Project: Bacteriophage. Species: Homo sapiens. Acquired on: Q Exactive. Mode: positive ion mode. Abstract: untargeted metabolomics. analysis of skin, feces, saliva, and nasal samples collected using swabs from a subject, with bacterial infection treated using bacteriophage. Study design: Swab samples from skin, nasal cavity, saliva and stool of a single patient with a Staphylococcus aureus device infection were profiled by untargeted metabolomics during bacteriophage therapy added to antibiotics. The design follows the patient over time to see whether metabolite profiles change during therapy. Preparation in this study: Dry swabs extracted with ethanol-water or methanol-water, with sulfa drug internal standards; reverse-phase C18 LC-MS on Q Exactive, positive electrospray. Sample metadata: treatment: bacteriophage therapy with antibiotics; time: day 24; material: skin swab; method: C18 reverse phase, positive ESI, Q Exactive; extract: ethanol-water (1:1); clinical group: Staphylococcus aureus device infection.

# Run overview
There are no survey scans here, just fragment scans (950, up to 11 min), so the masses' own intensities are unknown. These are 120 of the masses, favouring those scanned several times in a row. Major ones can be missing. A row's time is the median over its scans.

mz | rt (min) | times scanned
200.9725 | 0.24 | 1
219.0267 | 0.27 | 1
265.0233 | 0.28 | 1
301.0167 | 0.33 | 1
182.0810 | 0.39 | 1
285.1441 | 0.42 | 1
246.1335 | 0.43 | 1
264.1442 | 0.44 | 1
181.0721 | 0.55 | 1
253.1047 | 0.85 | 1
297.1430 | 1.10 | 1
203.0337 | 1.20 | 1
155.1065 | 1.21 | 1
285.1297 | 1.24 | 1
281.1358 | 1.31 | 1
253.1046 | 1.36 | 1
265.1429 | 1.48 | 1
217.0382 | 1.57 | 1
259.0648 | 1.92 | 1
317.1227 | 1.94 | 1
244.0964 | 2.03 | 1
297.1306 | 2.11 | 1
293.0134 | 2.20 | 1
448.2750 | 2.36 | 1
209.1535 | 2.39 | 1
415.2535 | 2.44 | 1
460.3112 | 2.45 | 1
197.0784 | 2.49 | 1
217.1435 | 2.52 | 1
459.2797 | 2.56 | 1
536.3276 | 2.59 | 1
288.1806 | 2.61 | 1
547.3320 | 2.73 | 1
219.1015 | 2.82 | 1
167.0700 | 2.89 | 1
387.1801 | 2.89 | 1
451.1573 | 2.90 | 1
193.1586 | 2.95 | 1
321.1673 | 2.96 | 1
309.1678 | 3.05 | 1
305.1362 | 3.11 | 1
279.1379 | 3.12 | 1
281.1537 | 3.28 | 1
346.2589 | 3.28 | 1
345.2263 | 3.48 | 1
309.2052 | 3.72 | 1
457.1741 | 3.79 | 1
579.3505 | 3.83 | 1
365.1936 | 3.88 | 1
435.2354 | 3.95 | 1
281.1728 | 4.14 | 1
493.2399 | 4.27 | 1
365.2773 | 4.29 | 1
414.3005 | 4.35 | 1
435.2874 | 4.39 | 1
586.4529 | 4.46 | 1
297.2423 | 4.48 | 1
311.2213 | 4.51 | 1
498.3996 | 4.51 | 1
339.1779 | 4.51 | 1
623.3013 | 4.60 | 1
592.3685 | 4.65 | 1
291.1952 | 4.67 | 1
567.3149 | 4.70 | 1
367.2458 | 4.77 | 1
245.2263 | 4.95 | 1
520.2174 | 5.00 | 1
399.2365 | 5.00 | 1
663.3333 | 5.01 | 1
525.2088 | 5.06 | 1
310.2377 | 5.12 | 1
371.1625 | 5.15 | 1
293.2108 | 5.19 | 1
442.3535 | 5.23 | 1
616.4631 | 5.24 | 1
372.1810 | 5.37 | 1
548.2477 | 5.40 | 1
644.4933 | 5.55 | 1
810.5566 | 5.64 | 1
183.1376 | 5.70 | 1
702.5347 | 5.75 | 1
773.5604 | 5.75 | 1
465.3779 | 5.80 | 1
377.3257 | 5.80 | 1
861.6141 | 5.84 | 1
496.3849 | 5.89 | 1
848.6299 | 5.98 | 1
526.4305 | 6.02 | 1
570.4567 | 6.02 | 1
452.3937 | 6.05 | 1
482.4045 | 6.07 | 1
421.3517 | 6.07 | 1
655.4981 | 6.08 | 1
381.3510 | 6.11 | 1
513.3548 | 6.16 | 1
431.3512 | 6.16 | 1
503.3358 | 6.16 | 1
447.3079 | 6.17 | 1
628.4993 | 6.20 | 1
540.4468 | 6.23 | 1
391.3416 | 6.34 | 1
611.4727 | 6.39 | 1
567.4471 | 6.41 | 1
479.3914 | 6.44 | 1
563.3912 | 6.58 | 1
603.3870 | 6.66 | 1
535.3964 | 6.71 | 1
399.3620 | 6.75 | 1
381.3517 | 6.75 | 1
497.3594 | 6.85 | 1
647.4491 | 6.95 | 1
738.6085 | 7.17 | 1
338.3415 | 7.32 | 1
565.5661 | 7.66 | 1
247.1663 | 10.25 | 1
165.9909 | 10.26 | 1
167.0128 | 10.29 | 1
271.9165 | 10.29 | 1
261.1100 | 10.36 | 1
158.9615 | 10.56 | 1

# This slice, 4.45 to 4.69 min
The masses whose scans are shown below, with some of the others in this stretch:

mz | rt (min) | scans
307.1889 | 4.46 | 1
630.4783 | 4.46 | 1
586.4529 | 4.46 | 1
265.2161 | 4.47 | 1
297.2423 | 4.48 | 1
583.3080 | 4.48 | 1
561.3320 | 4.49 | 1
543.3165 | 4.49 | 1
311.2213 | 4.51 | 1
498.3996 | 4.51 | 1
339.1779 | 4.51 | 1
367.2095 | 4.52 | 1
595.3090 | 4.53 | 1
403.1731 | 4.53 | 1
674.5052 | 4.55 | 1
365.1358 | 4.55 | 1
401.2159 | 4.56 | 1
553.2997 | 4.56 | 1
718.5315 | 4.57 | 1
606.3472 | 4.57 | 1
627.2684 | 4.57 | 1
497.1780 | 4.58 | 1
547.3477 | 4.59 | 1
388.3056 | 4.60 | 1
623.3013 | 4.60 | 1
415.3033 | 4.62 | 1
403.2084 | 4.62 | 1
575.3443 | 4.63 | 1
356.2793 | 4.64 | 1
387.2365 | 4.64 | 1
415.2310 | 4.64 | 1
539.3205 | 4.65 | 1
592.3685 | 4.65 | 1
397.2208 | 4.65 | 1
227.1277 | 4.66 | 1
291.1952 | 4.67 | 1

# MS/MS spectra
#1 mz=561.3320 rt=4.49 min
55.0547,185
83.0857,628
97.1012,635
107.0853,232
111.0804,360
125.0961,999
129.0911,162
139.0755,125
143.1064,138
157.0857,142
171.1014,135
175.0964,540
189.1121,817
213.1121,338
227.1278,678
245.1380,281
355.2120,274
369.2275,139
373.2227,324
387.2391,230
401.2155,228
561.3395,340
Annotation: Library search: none. Formula: undetermined. By mass alone: 125.0961 C8H13O+, 111.0804 C7H11O+, 107.0853 C8H11+, 97.1012 C7H13+, 83.0857 C6H11+.

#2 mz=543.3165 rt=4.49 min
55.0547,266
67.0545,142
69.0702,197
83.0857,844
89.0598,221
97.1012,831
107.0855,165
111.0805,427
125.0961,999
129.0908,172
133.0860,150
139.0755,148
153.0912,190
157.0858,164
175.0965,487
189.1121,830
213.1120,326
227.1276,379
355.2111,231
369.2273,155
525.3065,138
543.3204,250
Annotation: Best ion formula, uncertain: C28H47O10+. This scan alone may not settle the call.

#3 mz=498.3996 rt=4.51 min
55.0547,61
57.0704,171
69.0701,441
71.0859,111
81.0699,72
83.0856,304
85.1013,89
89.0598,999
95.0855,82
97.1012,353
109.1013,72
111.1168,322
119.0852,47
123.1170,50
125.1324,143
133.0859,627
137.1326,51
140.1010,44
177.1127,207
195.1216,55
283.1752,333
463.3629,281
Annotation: Assigned product ions: 133.0859 C6H13O3+, 89.0598 C4H9O2+. C25H56NO8+; most likely C25H52O8 as [M+NH4]+. No structure assigned.
Candidates for C25H52O8 [M+NH4]+, with the chance of each:
CCCCCCCCCCCC(O)COCCOCCOCCOCCOCCOCCO (in silico), p=10%
CCCCCCCCCCCOCCOCCOCCOCCOCCOCCOCCO, p=4%
none of these, p=86%

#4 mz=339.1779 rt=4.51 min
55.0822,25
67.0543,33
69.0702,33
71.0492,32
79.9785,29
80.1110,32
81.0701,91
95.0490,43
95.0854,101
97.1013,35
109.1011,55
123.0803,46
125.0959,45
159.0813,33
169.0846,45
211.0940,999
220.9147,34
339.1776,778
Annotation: Peaks explained: 211.0940 C9H16NaO4+, 95.0854 C7H11+, 81.0701 C6H9+. Best ion formula, uncertain: C16H28NaO6+.

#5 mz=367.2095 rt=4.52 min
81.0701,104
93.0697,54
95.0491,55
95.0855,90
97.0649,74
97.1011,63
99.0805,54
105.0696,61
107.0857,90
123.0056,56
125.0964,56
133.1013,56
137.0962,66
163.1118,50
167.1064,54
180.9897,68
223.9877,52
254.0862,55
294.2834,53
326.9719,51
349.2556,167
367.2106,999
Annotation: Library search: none. Formula: undetermined. By mass alone: 137.0962 C9H13O+, 107.0857 C8H11+, 97.0649 C6H9O+, 95.0855 C7H11+, 81.0701 C6H9+.

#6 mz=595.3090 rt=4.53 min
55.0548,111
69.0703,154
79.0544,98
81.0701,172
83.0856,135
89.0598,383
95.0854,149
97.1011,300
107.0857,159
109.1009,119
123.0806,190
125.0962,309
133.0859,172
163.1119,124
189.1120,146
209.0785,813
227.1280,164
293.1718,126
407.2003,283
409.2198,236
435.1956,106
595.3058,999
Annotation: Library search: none. Candidate ion formulas, none certain: C29H48NaO11+ 0.21. By mass alone: 133.0859 C6H13O3+, 125.0962 C8H13O+, 123.0806 C8H11O+, 97.1011 C7H13+, 89.0598 C4H9O2+. Possible markers: 133.0859 (polyethylene glycol unit), 89.0598 (polyethylene glycol unit).

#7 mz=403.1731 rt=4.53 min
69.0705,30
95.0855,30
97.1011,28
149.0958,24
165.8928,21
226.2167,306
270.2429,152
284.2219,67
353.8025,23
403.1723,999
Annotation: Best ion formula, uncertain: C20H28NaO7+. This scan alone may not settle the call.

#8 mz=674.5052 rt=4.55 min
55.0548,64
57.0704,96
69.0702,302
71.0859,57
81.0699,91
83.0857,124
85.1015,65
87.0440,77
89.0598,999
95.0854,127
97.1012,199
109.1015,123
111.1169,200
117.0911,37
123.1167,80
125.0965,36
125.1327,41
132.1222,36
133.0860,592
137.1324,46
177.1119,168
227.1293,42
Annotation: Peaks explained: 133.0860 C6H13O3+, 89.0598 C4H9O2+. [M+NH4]+ of C33H68O12; a weak lead is CCCCCCCCCCCOCCOCCOCCOCCOCCOCCOCCOCCOCCOCCOCCO or something close to it.

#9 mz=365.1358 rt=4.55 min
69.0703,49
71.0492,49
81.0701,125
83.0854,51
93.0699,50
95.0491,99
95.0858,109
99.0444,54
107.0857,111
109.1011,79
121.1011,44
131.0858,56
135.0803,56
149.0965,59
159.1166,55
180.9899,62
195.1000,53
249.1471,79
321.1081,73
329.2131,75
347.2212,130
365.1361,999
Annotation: Best ion formula, uncertain: C20H22NaO5+. This scan alone may not settle the call.

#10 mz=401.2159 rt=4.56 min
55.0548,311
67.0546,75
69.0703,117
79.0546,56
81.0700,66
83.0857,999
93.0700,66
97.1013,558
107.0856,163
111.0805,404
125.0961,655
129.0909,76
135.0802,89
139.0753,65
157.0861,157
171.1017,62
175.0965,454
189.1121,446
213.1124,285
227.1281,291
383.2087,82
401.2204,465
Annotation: Assigned product ions: 189.1121 C9H17O4+, 175.0965 C8H15O4+, 125.0961 C8H13O+, 111.0805 C7H11O+, 97.1013 C7H13+, 83.0857 C6H11+. Best ion formula, uncertain: C20H33O8+.

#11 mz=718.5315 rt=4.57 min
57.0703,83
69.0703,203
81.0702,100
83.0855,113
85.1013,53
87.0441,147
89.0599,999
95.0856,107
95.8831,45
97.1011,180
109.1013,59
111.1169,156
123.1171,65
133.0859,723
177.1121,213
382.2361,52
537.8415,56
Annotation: Fragment formulas: 133.0859 C6H13O3+, 89.0599 C4H9O2+. [M+NH4]+ of C35H72O13; a weak lead is CCCCCCCCCCCOCCOCCOCCOCCOCCOCCOCCOCCOCCOCCOCCOCCO or something close to it.
Candidates for C35H72O13 [M+NH4]+, with the chance of each:
CCCCCCCCCCCOCCOCCOCCOCCOCCOCCOCCOCCOCCOCCOCCOCCO, p=24%
none of these, p=76%

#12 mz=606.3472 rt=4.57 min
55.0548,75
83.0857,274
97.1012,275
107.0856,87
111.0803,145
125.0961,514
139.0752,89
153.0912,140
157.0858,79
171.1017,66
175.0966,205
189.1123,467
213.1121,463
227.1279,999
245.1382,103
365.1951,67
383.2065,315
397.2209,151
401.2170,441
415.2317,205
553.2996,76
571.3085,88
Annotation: Assigned product ions: 401.2170 C20H33O8+, 383.2065 C20H31O7+, 227.1279 C12H19O4+, 213.1121 C11H17O4+, 189.1123 C9H17O4+, 125.0961 C8H13O+. Best ion formula, uncertain: C29H52NO12+.

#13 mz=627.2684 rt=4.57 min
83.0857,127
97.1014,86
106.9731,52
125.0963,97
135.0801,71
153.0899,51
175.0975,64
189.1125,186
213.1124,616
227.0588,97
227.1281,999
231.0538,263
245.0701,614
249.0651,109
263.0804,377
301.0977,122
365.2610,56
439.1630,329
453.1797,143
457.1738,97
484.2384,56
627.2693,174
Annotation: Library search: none. Formula: undetermined. By mass alone: 135.0801 C9H11O+, 125.0963 C8H13O+, 97.1014 C7H13+, 83.0857 C6H11+.

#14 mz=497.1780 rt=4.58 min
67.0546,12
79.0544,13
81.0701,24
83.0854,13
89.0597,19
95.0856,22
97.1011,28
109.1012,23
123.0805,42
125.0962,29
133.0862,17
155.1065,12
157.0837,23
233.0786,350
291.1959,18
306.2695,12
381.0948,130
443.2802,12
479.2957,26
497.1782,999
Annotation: Peaks explained: 381.0948 C19H18NaO7+, 233.0786 C11H14NaO4+, 125.0962 C8H13O+, 123.0805 C8H11O+. Best ion formula, uncertain: C25H30NaO9+.

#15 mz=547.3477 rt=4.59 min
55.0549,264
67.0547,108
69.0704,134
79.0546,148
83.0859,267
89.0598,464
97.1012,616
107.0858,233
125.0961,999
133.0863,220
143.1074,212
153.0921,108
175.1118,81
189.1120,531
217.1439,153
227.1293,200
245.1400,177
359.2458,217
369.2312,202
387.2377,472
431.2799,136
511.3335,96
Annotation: Peaks explained: 387.2377 C20H35O7+, 189.1120 C9H17O4+, 125.0961 C8H13O+, 97.1012 C7H13+, 89.0598 C4H9O2+, 83.0859 C6H11+. Best ion formula, uncertain: C28H51O10+.

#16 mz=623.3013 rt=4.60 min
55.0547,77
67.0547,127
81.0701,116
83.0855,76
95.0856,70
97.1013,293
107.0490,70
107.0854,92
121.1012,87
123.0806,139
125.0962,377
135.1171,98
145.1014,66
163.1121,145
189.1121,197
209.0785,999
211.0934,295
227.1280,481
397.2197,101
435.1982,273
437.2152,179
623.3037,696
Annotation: Fragments: 227.1280 C12H19O4+, 209.0785 C9H14NaO4+, 125.0962 C8H13O+. Best ion formula, uncertain: C30H48NaO12+.

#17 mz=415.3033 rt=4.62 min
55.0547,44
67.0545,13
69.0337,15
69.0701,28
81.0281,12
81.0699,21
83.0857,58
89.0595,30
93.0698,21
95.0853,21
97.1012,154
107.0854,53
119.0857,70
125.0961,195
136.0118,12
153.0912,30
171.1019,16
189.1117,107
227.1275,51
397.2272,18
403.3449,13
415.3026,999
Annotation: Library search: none. Formula: undetermined. By mass alone: 125.0961 C8H13O+, 119.0857 C9H11+, 107.0854 C8H11+, 97.1012 C7H13+, 83.0857 C6H11+.

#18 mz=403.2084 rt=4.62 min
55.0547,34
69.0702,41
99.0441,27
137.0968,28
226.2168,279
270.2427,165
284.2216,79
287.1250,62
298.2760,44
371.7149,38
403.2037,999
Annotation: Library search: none. Candidate ion formulas, none certain: C19H35N2O3S2+ 0.66. The first would be C19H34N2O3S2 as [M+H]+. If C19H35N2O3S2+: fragments: 284.2216 C16H30NO3+, 270.2427 C16H32NO2+, 226.2168 C14H28NO+.

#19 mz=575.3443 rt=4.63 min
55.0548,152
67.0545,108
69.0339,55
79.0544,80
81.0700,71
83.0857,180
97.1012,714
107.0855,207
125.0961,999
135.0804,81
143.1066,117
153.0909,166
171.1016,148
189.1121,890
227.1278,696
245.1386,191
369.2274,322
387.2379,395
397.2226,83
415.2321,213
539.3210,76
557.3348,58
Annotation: Peaks explained: 387.2379 C20H35O7+, 369.2274 C20H33O6+, 227.1278 C12H19O4+, 189.1121 C9H17O4+, 125.0961 C8H13O+, 97.1012 C7H13+. Best ion formula, uncertain: C29H51O11+.

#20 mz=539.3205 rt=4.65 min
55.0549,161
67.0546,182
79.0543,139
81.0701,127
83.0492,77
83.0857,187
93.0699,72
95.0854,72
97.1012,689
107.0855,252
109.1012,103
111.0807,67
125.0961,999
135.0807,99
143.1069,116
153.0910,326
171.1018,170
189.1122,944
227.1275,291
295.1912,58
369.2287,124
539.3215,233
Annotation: Best ion formula, uncertain: C29H47O9+. This ion alone may not settle the call.

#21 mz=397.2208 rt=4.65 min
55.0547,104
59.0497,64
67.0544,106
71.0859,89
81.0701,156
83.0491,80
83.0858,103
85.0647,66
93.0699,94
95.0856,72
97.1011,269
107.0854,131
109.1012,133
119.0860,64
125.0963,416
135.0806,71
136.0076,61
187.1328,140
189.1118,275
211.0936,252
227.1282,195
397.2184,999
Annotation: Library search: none. Candidate ion formulas, none certain: C21H33O7+ 0.34. By mass alone: 125.0963 C8H13O+, 109.1012 C8H13+, 107.0854 C8H11+, 97.1011 C7H13+, 81.0701 C6H9+.

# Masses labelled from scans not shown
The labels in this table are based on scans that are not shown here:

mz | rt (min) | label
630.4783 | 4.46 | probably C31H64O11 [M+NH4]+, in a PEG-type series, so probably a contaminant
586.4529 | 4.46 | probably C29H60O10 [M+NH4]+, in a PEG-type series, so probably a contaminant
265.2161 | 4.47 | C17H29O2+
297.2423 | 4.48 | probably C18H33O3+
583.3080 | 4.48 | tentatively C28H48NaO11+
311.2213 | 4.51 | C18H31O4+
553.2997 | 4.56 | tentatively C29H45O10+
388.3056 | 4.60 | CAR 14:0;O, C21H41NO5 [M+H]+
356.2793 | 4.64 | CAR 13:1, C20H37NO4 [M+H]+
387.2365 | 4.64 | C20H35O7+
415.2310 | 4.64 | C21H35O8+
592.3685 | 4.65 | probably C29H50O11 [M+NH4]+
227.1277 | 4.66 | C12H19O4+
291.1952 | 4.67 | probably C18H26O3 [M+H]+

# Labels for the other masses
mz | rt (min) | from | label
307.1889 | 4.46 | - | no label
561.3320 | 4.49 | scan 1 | no label
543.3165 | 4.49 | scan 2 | tentatively C28H47O10+
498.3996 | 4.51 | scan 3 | probably C25H52O8 [M+NH4]+, in a PEG-type series, so probably a contaminant
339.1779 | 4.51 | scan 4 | tentatively C16H28NaO6+
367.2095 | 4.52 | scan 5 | no label
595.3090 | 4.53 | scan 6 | no label
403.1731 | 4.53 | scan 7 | tentatively C20H28NaO7+
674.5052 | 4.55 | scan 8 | tentatively CCCCCCCCCCCOCCOCCOCCOCCOCCOCCOCCOCCOCCOCCOCCO or an isomer, C33H68O12 [M+NH4]+, usually a lab contaminant
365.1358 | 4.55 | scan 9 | tentatively C20H22NaO5+
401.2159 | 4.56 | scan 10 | tentatively C20H33O8+
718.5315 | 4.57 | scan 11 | tentatively CCCCCCCCCCCOCCOCCOCCOCCOCCOCCOCCOCCOCCOCCOCCOCCO or an isomer, C35H72O13 [M+NH4]+, usually a lab contaminant
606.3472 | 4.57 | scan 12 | tentatively C29H52NO12+
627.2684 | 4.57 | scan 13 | no label
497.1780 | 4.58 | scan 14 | tentatively C25H30NaO9+
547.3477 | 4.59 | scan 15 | tentatively C28H51O10+
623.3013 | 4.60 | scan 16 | tentatively C30H48NaO12+
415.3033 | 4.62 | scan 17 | no label
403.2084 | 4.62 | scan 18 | no label
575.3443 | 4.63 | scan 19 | tentatively C29H51O11+
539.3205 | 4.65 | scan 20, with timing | probably [M+H-2H2O]+ of the molecule that gives 592.3685 (C29H50O11)
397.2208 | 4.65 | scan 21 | no label

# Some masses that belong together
- At 4.65 min, 2 masses probably come from one molecule, C29H50O11: 592.3685 [M+NH4]+ and 539.3205 [M+H-2H2O]+.